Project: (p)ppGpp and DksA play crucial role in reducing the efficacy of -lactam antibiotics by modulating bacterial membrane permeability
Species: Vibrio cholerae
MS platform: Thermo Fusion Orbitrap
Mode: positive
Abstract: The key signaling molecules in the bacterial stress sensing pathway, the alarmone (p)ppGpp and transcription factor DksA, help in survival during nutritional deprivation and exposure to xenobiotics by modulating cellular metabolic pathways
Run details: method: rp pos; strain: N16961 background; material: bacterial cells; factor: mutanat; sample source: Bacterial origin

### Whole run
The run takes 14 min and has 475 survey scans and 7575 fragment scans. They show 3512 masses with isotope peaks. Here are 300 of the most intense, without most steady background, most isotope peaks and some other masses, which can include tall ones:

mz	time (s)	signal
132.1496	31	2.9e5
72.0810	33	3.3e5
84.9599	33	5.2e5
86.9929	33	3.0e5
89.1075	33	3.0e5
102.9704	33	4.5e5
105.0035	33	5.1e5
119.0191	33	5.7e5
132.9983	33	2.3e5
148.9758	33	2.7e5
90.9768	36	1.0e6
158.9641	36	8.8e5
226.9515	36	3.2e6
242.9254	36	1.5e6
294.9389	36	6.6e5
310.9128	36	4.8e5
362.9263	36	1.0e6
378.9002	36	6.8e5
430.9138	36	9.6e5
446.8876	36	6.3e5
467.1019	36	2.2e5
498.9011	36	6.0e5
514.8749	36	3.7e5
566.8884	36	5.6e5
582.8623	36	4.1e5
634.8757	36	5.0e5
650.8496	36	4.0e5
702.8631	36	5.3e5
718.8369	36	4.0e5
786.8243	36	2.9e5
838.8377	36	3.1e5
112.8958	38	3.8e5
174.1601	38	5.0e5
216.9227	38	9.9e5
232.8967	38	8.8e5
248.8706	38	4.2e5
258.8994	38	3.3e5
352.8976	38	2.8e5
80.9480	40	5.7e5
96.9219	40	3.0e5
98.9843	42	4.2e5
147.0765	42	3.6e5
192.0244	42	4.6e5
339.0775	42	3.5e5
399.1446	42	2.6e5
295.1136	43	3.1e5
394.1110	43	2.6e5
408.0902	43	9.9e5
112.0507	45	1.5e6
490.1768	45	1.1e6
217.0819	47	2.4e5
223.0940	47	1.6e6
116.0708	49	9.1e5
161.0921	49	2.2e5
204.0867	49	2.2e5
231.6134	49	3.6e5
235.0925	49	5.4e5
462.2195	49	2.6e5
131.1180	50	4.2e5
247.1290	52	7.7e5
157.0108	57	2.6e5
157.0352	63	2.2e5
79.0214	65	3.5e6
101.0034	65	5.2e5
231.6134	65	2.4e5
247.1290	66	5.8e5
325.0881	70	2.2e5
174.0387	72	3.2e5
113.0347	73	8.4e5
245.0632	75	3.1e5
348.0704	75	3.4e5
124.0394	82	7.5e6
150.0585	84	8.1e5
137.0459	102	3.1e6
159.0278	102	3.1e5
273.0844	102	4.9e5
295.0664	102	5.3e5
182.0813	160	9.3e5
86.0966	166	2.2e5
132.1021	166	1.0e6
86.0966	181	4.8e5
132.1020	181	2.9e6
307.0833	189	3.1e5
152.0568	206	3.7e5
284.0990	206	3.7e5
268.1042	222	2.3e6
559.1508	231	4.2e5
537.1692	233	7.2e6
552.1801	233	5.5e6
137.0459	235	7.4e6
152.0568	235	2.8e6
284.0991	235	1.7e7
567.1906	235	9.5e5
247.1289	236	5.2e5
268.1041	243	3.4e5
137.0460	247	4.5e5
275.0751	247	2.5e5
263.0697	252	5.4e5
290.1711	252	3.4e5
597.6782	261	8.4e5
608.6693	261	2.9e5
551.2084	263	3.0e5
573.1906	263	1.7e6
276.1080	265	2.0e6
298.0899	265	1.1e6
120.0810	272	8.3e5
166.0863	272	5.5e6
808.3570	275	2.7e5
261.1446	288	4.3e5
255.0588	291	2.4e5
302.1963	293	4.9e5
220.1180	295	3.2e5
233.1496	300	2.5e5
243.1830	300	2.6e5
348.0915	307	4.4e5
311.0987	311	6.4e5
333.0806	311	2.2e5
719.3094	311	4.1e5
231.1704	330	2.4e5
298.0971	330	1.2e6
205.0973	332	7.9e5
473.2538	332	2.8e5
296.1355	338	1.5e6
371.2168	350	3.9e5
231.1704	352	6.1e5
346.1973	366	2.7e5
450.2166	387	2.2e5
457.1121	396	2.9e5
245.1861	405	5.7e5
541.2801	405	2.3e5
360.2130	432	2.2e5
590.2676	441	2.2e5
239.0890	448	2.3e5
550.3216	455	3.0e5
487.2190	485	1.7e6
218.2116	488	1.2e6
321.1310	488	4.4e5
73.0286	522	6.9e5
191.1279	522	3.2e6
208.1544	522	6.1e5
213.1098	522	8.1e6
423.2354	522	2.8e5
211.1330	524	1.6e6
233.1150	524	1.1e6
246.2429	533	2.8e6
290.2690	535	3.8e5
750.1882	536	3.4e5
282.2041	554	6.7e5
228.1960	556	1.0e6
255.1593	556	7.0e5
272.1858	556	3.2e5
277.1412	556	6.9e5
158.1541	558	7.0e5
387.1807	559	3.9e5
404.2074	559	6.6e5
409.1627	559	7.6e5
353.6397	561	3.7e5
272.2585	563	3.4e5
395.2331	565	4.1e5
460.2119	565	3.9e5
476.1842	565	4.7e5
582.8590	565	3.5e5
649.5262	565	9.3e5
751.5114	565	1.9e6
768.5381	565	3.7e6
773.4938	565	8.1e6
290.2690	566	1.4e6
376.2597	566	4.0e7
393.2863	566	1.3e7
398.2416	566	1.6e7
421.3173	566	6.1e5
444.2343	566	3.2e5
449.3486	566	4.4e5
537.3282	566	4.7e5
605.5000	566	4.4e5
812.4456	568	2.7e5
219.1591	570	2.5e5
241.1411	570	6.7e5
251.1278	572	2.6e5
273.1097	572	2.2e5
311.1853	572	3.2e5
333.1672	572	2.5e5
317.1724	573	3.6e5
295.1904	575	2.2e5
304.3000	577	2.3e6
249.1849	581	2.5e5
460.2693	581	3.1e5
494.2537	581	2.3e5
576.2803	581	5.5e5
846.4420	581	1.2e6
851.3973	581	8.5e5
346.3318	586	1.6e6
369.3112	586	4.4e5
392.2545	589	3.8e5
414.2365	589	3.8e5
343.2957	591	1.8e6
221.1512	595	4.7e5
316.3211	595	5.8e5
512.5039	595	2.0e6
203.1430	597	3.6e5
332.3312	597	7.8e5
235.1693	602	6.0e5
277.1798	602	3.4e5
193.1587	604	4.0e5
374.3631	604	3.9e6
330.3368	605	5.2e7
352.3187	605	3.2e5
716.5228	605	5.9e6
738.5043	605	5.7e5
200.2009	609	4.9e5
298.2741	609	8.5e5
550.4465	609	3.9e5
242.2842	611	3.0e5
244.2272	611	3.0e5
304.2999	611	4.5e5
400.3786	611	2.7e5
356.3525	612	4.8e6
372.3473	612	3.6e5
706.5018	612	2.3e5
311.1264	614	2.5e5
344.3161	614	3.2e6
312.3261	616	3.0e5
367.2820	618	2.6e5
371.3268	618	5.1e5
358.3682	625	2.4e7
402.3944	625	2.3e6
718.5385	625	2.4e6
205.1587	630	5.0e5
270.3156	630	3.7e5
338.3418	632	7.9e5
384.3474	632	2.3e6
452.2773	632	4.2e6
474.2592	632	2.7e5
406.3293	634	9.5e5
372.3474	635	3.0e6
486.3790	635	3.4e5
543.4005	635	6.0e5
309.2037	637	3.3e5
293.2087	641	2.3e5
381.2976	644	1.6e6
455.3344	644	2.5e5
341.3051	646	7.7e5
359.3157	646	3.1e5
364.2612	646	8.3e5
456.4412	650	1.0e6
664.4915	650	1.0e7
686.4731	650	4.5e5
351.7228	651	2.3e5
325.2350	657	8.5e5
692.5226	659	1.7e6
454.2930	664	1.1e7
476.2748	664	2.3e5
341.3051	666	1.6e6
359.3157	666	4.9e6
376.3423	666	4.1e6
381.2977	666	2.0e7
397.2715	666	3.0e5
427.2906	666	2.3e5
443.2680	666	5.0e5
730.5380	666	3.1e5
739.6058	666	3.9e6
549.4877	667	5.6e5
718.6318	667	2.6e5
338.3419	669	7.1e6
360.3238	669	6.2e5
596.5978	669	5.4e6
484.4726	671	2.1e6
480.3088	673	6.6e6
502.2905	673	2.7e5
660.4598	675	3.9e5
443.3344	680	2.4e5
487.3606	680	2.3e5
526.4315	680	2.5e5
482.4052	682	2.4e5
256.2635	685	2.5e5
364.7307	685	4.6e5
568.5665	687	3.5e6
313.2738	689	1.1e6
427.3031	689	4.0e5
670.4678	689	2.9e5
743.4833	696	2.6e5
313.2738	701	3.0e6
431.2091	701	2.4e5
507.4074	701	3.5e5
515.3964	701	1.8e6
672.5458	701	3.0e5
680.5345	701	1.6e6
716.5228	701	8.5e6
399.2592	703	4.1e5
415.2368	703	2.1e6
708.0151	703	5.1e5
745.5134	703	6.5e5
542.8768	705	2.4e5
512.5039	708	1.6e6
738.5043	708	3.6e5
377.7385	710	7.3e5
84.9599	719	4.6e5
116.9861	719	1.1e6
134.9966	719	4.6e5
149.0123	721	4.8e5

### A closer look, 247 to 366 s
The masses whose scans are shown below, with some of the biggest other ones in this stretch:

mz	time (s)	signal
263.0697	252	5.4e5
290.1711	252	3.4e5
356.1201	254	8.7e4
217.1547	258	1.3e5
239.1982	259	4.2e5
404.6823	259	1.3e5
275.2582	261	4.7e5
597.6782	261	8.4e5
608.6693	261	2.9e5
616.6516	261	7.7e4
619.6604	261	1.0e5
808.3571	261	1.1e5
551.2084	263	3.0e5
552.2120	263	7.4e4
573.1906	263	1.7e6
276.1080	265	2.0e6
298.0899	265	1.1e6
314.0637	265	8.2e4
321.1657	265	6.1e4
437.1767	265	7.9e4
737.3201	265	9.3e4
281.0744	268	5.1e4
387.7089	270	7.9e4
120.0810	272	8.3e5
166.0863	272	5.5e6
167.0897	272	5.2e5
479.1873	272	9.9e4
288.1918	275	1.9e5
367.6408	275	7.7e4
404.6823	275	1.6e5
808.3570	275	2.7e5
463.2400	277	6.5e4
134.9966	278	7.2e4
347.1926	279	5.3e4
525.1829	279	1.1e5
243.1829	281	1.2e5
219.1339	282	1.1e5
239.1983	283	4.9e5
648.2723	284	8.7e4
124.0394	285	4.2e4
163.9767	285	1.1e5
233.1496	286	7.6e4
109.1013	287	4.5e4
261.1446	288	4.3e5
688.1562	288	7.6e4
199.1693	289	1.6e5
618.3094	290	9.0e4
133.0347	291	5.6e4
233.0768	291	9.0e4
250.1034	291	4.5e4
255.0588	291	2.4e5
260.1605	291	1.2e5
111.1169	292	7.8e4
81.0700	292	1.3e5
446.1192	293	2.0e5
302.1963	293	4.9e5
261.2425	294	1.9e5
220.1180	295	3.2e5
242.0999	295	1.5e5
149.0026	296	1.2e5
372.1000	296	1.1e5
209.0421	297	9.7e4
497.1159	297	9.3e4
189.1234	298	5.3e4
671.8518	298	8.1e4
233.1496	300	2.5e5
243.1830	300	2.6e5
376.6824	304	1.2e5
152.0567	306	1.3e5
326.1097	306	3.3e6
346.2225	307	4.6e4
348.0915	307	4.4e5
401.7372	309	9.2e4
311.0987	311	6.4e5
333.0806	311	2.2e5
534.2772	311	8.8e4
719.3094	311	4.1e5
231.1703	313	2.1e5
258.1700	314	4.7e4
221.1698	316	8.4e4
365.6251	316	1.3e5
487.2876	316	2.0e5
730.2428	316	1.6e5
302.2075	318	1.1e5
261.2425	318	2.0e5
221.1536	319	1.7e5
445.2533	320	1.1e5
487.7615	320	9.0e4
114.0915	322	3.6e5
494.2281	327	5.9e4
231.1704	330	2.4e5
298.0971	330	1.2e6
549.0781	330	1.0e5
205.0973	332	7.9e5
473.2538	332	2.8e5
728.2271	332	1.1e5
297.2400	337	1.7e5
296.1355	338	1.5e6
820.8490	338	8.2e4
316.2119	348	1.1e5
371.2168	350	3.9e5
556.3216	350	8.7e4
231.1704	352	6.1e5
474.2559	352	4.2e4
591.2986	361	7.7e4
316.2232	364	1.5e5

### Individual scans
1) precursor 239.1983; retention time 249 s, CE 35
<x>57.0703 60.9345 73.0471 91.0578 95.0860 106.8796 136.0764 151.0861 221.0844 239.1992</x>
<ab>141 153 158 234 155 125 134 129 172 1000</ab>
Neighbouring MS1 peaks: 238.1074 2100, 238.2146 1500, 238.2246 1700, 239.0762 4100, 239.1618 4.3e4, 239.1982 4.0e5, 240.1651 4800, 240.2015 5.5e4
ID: Reads as siloxane background ion. A better scan would help confirm this.

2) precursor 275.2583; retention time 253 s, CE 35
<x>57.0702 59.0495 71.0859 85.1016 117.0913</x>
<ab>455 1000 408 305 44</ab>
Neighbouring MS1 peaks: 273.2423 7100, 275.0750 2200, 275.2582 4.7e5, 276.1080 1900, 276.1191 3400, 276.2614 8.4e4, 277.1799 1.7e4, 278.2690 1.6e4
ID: Ion C16H35O3+, likely [M+H]+ of C16H34O3; structure open.
Annotated peaks:
m/z 57.0702 C4H9+
m/z 59.0495 C3H7O+
m/z 71.0859 C5H11+
m/z 85.1016 C6H13+
m/z 117.0913 C6H13O2+
Chance of each structure for C16H34O3 [M+H]+:
11% 1-(1-decoxypropan-2-yloxy)propan-2-ol, CCCCCCCCCCOCC(C)OCC(C)O
8% CC(C)CCCC(C)CCOCC(C)OCC(C)O (in silico)
81% none of these

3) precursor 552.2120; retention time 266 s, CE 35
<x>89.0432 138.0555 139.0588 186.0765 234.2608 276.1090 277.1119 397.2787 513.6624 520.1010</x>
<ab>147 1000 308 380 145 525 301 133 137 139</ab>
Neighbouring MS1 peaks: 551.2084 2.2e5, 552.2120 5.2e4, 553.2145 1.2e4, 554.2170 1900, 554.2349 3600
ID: The ion is C22H35N2O14+. The selected precursor is its M+1 isotope peak.

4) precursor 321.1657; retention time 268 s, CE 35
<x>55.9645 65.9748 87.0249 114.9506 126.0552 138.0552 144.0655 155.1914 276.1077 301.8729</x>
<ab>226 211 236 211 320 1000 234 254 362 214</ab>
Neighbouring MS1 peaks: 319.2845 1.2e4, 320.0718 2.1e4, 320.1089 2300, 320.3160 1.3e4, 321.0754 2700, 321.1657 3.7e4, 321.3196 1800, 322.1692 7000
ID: The ion is C13H25N2O7+. A better scan would help confirm this.

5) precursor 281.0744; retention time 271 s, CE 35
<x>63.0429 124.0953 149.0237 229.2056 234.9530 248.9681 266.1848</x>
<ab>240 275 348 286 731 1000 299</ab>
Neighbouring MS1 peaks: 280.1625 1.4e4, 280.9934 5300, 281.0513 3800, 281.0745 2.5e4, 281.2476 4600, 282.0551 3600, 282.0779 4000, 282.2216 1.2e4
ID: The ion is C10H14N2NaO6+. This ion alone may not settle the call. Some main peaks are unassigned, so the spectrum may be mixed.

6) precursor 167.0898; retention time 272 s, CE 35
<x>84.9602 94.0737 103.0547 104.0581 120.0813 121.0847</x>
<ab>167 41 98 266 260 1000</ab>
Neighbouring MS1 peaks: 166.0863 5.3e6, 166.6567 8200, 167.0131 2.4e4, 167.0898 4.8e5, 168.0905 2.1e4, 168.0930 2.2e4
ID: The ion is C9H12NO2+. The selected precursor is its M+1 isotope peak.

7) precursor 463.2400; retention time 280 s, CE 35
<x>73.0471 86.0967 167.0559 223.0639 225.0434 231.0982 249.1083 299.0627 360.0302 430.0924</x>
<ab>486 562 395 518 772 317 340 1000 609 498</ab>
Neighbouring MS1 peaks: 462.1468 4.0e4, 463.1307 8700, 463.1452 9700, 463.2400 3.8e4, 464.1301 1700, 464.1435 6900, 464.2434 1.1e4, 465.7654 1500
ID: Ion C19H35N4O9+, likely [M+H]+ of C19H34N4O9; structure open. Some main peaks are unassigned, so the spectrum may be mixed.

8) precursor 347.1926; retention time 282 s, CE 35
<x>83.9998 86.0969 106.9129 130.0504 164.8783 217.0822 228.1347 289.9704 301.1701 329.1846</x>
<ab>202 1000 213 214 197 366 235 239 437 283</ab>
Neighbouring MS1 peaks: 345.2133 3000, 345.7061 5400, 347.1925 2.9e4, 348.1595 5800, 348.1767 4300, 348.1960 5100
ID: Tentative composition C14H27N4O6+.
Annotated peaks:
m/z 86.0969 C5H12N+
m/z 130.0504 C5H8NO3+
m/z 217.0822 C8H13N2O5+
m/z 228.1347 C10H18N3O3+
Chance of each structure for C14H26N4O6 [M+H]+:
20% Leu-Asn-Thr, CC(C)CC(N)C(=O)NC(CC(N)=O)C(=O)NC(C(=O)O)C(C)O
7% Ile-Asn-Thr, CCC(C)C(N)C(=O)NC(CC(N)=O)C(=O)NC(C(=O)O)C(C)O
73% none of these

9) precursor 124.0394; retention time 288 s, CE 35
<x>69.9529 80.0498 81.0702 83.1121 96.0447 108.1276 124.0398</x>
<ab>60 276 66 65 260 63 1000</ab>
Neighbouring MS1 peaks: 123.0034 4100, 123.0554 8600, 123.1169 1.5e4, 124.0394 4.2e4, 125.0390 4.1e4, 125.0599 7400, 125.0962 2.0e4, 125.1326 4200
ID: [M+H]+ of C6H5NO2, probably nicotinic acid, O=C(O)c1cccnc1. Likely class: Pyridines and derivatives.
Annotated peaks:
m/z 80.0498 C5H6N+ loss of CO2
m/z 96.0447 C5H6NO+ loss of CO
m/z 124.0398 C6H6NO2+ (precursor)
Chance of each structure for C6H5NO2 [M+H]+:
72% nicotinic acid, O=C(O)c1cccnc1
7% Isonicotinic acid, O=C(O)c1ccncc1
3% 1,4-dihydrofuro[3,4-b]pyrrol-6-one, O=C1OCc2cc[nH]c21
18% none of these

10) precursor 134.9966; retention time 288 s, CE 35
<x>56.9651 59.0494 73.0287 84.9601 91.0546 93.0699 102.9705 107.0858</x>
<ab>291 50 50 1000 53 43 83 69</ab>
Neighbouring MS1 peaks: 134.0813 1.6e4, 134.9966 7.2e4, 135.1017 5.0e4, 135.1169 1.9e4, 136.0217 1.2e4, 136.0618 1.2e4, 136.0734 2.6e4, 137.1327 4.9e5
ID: Reads as calcium adduct ion (CaC2H7O4+). The spectrum may be mixed.

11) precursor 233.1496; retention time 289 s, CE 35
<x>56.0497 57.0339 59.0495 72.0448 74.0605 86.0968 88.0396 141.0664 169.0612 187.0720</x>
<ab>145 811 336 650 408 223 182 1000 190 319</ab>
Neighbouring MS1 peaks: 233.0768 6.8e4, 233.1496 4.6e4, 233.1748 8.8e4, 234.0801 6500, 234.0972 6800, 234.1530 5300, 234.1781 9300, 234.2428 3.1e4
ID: Ion C10H21N2O4+, likely [M+H]+ of C10H20N2O4; structure open. Likely class: Carboxylic acids and derivatives. The spectrum may be mixed.
Annotated peaks:
m/z 56.0497 C3H6N+
m/z 57.0339 C3H5O+
m/z 59.0495 C3H7O+
m/z 72.0448 C3H6NO+
m/z 74.0605 C3H8NO+
m/z 86.0968 C5H12N+
m/z 88.0396 C3H6NO2+

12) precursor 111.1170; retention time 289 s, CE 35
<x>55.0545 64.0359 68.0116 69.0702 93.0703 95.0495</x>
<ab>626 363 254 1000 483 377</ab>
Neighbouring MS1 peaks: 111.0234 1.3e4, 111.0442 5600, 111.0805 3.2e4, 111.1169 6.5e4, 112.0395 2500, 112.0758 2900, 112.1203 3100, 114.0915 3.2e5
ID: The ion is C8H15+. A better scan would help confirm this.
Annotated peaks:
m/z 55.0545 C4H7+ loss of C4H8
m/z 69.0702 C5H9+ loss of C3H6

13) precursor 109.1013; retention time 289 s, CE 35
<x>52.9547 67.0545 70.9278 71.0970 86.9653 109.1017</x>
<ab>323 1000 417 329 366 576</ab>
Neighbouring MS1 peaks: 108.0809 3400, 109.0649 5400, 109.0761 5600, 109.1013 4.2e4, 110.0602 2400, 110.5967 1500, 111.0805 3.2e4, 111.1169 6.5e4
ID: Tentative composition C8H13+. Possibly formed in the source.

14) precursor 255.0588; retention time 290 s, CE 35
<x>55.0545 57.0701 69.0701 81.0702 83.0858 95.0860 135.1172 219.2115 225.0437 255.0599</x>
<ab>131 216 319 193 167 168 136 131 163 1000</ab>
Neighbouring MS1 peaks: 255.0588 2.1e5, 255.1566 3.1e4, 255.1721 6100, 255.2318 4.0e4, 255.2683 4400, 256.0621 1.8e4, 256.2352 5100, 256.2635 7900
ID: Tentatively CC(NC(=O)C(=O)NC(C)C(=O)O)C(=O)O (C8H12N2O6, [M+Na]+). This ion alone may not settle the call.
Annotated peaks:
m/z 55.0545 C4H7+
m/z 57.0701 C4H9+
m/z 69.0701 C5H9+
m/z 81.0702 C6H9+
m/z 83.0858 C6H11+
m/z 95.0860 C7H11+
m/z 255.0599 C8H12N2NaO6+ (precursor)

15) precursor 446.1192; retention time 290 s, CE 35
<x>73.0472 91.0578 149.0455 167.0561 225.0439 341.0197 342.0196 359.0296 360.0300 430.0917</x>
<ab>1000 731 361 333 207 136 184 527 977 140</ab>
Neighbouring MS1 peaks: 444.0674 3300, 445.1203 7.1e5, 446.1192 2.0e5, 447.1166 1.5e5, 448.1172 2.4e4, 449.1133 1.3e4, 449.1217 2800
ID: Reads as siloxane background ion.

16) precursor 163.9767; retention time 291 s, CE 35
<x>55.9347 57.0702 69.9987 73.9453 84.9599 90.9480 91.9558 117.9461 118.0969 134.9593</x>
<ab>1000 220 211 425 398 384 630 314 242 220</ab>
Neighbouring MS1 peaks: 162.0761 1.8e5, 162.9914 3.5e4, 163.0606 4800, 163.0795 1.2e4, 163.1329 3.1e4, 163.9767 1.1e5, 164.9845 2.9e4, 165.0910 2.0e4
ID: Reads as inorganic or metal-containing ion.

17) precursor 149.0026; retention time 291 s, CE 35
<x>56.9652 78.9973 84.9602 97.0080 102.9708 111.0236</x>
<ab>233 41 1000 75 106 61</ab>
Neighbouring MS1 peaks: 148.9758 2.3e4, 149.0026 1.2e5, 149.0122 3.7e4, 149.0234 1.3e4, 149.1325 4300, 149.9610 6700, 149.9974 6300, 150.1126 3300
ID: Reads as calcium adduct ion (CaC5H5N2O+).

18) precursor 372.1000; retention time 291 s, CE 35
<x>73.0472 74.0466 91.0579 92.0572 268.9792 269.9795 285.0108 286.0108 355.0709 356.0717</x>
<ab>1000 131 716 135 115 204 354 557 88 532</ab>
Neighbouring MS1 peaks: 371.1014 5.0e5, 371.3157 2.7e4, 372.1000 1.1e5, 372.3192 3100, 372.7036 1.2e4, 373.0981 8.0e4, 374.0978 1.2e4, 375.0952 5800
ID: No confident formula. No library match.

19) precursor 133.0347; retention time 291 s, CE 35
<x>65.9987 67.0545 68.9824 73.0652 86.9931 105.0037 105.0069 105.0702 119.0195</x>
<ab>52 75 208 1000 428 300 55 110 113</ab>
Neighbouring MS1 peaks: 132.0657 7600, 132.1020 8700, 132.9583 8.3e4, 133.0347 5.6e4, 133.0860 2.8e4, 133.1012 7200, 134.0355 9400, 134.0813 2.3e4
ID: Reads as magnesium adduct ion (MgC3H9O4+). The spectrum may be mixed.

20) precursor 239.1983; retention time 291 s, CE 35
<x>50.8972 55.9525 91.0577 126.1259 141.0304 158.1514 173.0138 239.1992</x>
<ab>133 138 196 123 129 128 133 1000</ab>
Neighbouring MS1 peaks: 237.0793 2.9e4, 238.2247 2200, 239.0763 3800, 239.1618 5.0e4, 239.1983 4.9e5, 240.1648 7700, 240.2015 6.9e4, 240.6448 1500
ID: Reads as siloxane background ion. A better scan would help confirm this.

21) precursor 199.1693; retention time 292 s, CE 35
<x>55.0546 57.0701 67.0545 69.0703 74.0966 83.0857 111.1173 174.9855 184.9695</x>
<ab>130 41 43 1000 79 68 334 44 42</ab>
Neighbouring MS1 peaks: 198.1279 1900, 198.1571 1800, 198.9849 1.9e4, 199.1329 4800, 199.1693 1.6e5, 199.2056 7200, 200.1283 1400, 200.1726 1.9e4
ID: Ion C12H23O2+, likely [M+H]+ of C12H22O2; structure open.
Annotated peaks:
m/z 55.0546 C4H7+
m/z 57.0701 C4H9+
m/z 67.0545 C5H7+
m/z 69.0703 C5H9+
m/z 83.0857 C6H11+
m/z 111.1173 C8H15+ loss of C4H8O2

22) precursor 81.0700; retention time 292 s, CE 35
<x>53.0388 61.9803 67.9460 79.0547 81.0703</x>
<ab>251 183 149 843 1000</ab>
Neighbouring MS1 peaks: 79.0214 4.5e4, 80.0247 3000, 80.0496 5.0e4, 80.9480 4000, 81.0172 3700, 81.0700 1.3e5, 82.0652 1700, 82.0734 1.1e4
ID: Tentative composition C6H9+. Possibly formed in the source.

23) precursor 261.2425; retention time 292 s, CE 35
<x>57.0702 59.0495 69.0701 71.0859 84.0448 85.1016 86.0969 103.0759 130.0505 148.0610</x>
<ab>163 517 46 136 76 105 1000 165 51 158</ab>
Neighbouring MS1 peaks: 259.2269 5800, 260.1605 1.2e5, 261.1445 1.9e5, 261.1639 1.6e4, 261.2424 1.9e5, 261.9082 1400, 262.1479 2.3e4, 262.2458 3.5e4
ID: Small ions: 103.0759 C5H11O2+, 85.1016 C6H13+, 71.0859 C5H11+, 59.0495 C3H7O+, 57.0702 C4H9+. No confident formula. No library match. The spectrum may be mixed.

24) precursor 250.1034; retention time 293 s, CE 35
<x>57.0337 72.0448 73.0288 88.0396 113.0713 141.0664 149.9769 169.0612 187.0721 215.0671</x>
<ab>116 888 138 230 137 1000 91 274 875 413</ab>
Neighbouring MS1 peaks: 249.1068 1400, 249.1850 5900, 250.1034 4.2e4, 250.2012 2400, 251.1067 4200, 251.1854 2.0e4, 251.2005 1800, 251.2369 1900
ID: Appears at about the same time as scan 14, and together they fit one molecule, C8H12N2O6, as [M+Na]+ there and [M+NH4]+ here. Tentatively CC(NC(=O)C(=O)NC(C)C(=O)O)C(=O)O (C8H12N2O6, [M+NH4]+). Likely class: Carboxylic acids and derivatives.
Annotated peaks:
m/z 57.0337 C3H5O+
m/z 72.0448 C3H6NO+
m/z 73.0288 C3H5O2+
m/z 88.0396 C3H6NO2+
m/z 113.0713 C5H9N2O+
m/z 141.0664 C6H9N2O2+
m/z 169.0612 C7H9N2O3+
m/z 187.0721 C7H11N2O4+ loss of CH5NO2
m/z 215.0671 C8H11N2O5+ loss of H2O + NH3
Chance of each structure for C8H12N2O6 [M+NH4]+:
64% CC(NC(=O)C(=O)NC(C)C(=O)O)C(=O)O
36% none of these

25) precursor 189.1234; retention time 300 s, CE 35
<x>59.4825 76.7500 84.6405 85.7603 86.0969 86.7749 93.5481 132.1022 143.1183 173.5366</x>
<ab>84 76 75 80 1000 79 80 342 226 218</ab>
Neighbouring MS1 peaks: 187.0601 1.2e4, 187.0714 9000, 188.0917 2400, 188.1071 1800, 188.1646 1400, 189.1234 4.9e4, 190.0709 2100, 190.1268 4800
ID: Ion C8H17N2O3+, likely [M+H]+ of C8H16N2O3; structure open. Likely class: Carboxylic acids and derivatives.
Annotated peaks:
m/z 86.0969 C5H12N+
m/z 132.1022 C6H14NO2+ loss of C2H3NO
m/z 143.1183 C7H15N2O+ loss of CH2O2
Chance of each structure for C8H16N2O3 [M+H]+:
16% Gly-Ile, CCC(C)C(NC(=O)CN)C(=O)O
12% Gly-Leu, CC(C)CC(NC(=O)CN)C(=O)O
72% none of these

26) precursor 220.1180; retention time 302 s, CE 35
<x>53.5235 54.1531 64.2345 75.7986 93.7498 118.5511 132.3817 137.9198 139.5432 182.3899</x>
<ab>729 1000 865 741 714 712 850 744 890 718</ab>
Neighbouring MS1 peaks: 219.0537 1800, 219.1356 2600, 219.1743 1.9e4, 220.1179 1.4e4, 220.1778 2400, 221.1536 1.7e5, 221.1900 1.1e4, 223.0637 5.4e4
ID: Tentative composition C9H18NO5+. A better scan would help confirm this. Some main peaks are unassigned, so the spectrum may be mixed.

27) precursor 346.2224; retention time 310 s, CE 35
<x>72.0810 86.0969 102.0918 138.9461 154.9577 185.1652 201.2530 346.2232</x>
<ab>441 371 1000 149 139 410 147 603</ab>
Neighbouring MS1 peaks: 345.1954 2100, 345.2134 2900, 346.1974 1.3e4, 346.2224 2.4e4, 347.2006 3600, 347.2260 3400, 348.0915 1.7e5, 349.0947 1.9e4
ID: Tentative composition C17H32NO6+. This spectrum alone may not be enough to confirm it.

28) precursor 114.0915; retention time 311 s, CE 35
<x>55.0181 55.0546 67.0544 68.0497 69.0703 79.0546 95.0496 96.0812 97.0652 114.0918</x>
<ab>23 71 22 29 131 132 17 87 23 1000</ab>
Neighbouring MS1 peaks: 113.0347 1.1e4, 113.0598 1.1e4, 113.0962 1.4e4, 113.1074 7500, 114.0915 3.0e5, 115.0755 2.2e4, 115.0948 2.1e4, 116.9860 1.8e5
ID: The ion is C6H12NO+.
Annotated peaks:
m/z 55.0181 C3H3O+ loss of C3H9N
m/z 55.0546 C4H7+ loss of C2H5NO
m/z 67.0544 C5H7+ loss of CH5NO
m/z 68.0497 C4H6N+ loss of C2H6O
m/z 69.0703 C5H9+ loss of CH3NO
m/z 79.0546 C6H7+ loss of H2O + NH3
m/z 96.0812 C6H10N+ loss of H2O
m/z 97.0652 C6H9O+ loss of NH3
m/z 114.0918 C6H12NO+ (precursor)

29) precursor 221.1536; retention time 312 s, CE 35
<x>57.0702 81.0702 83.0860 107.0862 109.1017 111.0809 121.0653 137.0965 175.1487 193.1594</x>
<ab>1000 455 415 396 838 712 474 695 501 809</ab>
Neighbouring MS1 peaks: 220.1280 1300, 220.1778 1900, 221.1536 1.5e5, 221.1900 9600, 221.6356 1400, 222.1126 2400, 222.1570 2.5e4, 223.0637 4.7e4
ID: The ion is C14H21O2+.
Annotated peaks:
m/z 57.0702 C4H9+
m/z 81.0702 C6H9+
m/z 83.0860 C6H11+
m/z 107.0862 C8H11+
m/z 109.1017 C8H13+
m/z 111.0809 C7H11O+
m/z 121.0653 C8H9O+
m/z 137.0965 C9H13O+ loss of C5H8O
m/z 175.1487 C13H19+ loss of CH2O2
m/z 193.1594 C13H21O+ loss of CO

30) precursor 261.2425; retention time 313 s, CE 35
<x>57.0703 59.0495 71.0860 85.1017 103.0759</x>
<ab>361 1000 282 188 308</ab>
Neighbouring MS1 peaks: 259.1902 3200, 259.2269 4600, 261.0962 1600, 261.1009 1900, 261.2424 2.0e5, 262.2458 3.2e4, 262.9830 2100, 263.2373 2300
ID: Ion C15H33O3+, likely [M+H]+ of C15H32O3; structure open. Likely class: Organooxygen compounds.
Annotated peaks:
m/z 57.0703 C4H9+
m/z 59.0495 C3H7O+
m/z 71.0860 C5H11+
m/z 85.1017 C6H13+
m/z 103.0759 C5H11O2+
Chance of each structure for C15H32O3 [M+H]+:
45% 1-[2-(2-methoxyethoxy)ethoxy]decane, CCCCCCCCCCOCCOCCOC
55% none of these

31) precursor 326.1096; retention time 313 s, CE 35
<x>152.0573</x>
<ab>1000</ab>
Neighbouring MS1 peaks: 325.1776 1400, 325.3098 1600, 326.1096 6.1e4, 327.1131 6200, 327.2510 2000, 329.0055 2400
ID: Tentative composition C12H16N5O6+.
Annotated peaks:
m/z 152.0573 C5H6N5O+
Chance of each structure for C12H15N5O6 [M+H]+:
35% CC(=O)Nc1nc2c(ncn2C2OC(CO)C(O)C2O)c(=O)[nH]1
65% none of these

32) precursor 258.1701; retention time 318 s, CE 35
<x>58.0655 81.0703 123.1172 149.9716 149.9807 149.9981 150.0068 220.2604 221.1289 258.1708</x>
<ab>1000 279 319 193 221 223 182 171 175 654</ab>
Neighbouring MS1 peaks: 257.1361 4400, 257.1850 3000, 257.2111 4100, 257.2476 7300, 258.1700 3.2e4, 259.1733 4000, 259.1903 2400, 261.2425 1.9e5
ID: Tentative composition C13H24NO4+.
Annotated peaks:
m/z 58.0655 C3H8N+
m/z 81.0703 C6H9+
m/z 123.1172 C9H15+
m/z 258.1708 C13H24NO4+ (precursor)
Chance of each structure for C13H23NO4 [M+H]+:
17% 4-oxo-4-(2,2,6,6-tetramethylpiperidin-4-yl)oxybutanoic acid, CC1(C)CC(OC(=O)CCC(=O)O)CC(C)(C)N1
7% COC(=O)CC(=O)OC1CC(C)(C)NC(C)(C)C1
76% none of these

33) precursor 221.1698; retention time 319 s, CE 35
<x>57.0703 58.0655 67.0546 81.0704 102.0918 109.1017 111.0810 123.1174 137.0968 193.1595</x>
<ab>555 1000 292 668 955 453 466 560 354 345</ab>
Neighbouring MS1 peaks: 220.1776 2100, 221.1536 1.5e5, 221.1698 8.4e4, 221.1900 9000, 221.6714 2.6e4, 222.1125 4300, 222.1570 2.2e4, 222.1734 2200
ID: Small ions: 102.0918 C5H12NO+, 58.0655 C3H8N+, 57.0703 C4H9+. No confident formula. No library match. The spectrum may be mixed.

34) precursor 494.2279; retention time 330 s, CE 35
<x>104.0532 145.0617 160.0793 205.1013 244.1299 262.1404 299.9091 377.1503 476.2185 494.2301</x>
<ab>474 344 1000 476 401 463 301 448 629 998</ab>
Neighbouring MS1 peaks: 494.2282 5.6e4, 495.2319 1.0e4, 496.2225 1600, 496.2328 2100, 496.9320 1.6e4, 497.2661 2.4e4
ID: Mass differences fit H2O to 476.2185. Small ions: 145.0617 C5H9N2O3+. No confident formula. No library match.

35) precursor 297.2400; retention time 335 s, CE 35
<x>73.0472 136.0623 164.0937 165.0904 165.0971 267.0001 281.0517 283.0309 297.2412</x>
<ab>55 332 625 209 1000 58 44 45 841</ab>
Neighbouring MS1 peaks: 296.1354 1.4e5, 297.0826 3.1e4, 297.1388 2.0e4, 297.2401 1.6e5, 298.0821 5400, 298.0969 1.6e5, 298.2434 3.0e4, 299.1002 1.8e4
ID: The ion is C16H34NaO3+. This ion alone may not settle the call. Some main peaks are unassigned, so the spectrum may be mixed.

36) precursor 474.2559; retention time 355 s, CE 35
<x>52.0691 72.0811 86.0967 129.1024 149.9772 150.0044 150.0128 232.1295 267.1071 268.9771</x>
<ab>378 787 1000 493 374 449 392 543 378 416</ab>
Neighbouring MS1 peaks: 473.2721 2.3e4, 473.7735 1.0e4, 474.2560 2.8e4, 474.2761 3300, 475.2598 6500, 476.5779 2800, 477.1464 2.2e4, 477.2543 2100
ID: Tentative composition C20H36N5O8+. This spectrum alone may not be enough to confirm it.
Annotated peaks:
m/z 72.0811 C4H10N+
m/z 86.0967 C5H12N+
m/z 129.1024 C6H13N2O+
m/z 232.1295 C9H18N3O4+

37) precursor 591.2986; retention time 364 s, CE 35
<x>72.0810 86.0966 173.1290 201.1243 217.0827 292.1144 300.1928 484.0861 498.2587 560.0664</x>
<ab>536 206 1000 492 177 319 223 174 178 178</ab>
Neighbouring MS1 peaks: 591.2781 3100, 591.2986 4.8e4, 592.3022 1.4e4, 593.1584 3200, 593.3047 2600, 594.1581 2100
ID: Small ions: 173.1290 C8H17N2O2+, 86.0966 C5H12N+, 72.0810 C4H10N+. Tentative formulas, best first: C24H43N6O11+ 0.41. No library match.

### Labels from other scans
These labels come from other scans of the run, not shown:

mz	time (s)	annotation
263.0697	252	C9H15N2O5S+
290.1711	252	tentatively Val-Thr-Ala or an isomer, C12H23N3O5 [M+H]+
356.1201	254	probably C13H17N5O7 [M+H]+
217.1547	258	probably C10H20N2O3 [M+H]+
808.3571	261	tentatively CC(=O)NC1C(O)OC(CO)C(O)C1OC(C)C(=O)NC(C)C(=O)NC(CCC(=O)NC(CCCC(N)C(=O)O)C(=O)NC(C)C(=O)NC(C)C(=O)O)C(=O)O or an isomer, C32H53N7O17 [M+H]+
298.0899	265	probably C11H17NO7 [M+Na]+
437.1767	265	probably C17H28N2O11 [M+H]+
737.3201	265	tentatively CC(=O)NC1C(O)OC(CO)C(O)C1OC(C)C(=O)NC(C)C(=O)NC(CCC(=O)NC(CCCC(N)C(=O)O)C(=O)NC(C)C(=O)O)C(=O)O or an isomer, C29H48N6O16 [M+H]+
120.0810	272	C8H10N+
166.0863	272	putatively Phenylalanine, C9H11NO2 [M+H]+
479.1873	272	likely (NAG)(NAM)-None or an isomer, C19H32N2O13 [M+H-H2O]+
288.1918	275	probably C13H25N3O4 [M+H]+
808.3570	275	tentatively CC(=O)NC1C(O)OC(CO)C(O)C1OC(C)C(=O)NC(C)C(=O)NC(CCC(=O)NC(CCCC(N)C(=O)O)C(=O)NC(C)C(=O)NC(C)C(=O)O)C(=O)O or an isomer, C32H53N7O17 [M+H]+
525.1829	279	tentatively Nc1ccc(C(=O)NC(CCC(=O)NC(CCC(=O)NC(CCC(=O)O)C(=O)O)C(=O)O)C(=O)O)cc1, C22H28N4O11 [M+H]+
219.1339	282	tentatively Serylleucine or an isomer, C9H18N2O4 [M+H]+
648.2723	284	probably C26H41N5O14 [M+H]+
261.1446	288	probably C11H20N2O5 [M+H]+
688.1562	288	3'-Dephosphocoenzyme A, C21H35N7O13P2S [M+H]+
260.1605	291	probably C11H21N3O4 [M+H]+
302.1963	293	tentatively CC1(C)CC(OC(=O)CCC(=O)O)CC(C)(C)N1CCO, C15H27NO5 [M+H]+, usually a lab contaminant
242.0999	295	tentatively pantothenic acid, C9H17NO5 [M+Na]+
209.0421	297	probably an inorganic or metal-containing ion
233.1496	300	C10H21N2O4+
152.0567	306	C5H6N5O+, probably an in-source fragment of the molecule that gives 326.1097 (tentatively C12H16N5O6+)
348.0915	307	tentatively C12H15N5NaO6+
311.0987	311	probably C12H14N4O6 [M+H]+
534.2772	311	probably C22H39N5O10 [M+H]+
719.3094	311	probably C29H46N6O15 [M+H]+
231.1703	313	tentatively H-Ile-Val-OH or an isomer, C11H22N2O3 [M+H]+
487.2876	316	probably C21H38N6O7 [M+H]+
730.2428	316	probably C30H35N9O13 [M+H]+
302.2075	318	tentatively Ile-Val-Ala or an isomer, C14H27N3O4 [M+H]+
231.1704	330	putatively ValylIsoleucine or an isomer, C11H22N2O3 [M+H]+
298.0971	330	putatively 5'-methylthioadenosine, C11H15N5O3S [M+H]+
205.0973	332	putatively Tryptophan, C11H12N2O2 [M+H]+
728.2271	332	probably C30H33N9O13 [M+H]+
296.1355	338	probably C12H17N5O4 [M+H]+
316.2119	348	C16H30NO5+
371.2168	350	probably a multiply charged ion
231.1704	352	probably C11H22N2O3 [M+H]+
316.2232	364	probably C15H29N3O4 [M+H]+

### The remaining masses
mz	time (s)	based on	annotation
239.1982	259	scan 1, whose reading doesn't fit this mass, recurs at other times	not assigned (perhaps background, or a peak's tail)
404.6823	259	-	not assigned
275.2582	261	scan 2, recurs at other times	probably C16H34O3 [M+H]+ (perhaps background, or a peak's tail)
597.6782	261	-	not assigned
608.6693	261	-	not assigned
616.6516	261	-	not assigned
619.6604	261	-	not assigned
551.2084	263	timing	probably [2M+H]+ of the molecule that gives 298.0899 (C11H17NO7)
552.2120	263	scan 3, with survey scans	probably an isotope peak of 551.2084
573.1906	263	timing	probably [2M+Na]+ of the molecule that gives 298.0899 (C11H17NO7)
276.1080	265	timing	probably [M+H]+ of the molecule that gives 298.0899 (C11H17NO7)
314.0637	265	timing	probably [M+K]+ of the molecule that gives 298.0899 (C11H17NO7)
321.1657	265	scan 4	probably C13H25N2O7+
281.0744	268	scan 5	probably C10H14N2NaO6+ (the spectrum may be mixed)
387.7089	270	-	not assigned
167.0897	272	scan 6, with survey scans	probably an isotope peak of 166.0863
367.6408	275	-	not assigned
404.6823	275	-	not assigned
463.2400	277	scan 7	probably C19H34N4O9 [M+H]+ (the spectrum may be mixed)
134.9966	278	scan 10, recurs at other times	probably a calcium adduct ion (perhaps background, or a peak's tail)
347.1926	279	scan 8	tentatively C14H27N4O6+
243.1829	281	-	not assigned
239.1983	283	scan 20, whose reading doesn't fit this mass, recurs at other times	not assigned (perhaps background, or a peak's tail)
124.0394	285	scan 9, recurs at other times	likely nicotinic acid, C6H5NO2 [M+H]+ (perhaps background, or a peak's tail)
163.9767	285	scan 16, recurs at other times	probably an inorganic or metal-containing ion (perhaps background, or a peak's tail)
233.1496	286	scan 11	probably C10H20N2O4 [M+H]+ (the spectrum may be mixed)
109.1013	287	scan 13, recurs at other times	tentatively C8H13+ (perhaps background, or a peak's tail)
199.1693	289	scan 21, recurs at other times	probably C12H22O2 [M+H]+ (perhaps background, or a peak's tail)
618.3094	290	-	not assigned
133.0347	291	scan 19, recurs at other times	probably a magnesium adduct ion (perhaps background, or a peak's tail)
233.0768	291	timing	probably [M+H]+ of the molecule that gives 255.0588 (tentatively CC(NC(=O)C(=O)NC(C)C(=O)O)C(=O)O)
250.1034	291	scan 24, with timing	probably [M+NH4]+ of the molecule that gives 255.0588 (tentatively CC(NC(=O)C(=O)NC(C)C(=O)O)C(=O)O)
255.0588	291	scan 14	tentatively CC(NC(=O)C(=O)NC(C)C(=O)O)C(=O)O, C8H12N2O6 [M+Na]+
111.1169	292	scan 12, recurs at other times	probably C8H15+ (perhaps background, or a peak's tail)
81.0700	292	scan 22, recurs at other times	tentatively C6H9+ (perhaps background, or a peak's tail)
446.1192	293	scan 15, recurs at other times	probably a siloxane background ion (perhaps background, or a peak's tail)
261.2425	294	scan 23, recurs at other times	not assigned (perhaps background, or a peak's tail)
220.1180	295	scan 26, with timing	probably [M+H]+ of the molecule that gives 242.0999 (tentatively pantothenic acid)
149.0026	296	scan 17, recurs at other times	probably a calcium adduct ion (perhaps background, or a peak's tail)
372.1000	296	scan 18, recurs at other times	not assigned (perhaps background, or a peak's tail)
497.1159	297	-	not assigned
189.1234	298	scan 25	probably C8H16N2O3 [M+H]+
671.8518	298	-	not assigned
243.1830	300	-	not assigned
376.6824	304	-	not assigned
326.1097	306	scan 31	tentatively C12H16N5O6+
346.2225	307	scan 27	tentatively C17H32NO6+
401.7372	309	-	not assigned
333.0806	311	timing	probably [M+Na]+ of the molecule that gives 311.0987 (C12H14N4O6)
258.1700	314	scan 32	tentatively C13H24NO4+
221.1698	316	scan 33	not assigned
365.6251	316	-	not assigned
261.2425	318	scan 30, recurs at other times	probably C15H32O3 [M+H]+ (perhaps background, or a peak's tail)
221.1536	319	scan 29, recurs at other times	C14H21O2+ (perhaps background, or a peak's tail)
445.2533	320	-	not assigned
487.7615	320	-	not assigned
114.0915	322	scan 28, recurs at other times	C6H12NO+ (perhaps background, or a peak's tail)
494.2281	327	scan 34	not assigned
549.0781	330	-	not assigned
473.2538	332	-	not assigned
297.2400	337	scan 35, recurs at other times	probably C16H34NaO3+ (the spectrum may be mixed) (perhaps background, or a peak's tail)
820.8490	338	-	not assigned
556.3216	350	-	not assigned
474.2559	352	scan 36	tentatively C20H36N5O8+
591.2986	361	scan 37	not assigned

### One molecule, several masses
- At 265 s, 5 masses probably come from one molecule, C11H17NO7: 298.0899 [M+Na]+, 276.1080 [M+H]+, 314.0637 [M+K]+, 551.2084 [2M+H]+ and 573.1906 [2M+Na]+.
- At 291 s, 3 masses probably come from one molecule, tentatively CC(NC(=O)C(=O)NC(C)C(=O)O)C(=O)O (C8H12N2O6): 255.0588 [M+Na]+, 233.0768 [M+H]+ and 250.1034 [M+NH4]+.
- At 295 s, 2 masses probably come from one molecule, tentatively pantothenic acid (C9H17NO5): 242.0999 [M+Na]+ and 220.1180 [M+H]+.
- At 311 s, 2 masses probably come from one molecule, C12H14N4O6: 311.0987 [M+H]+ and 333.0806 [M+Na]+.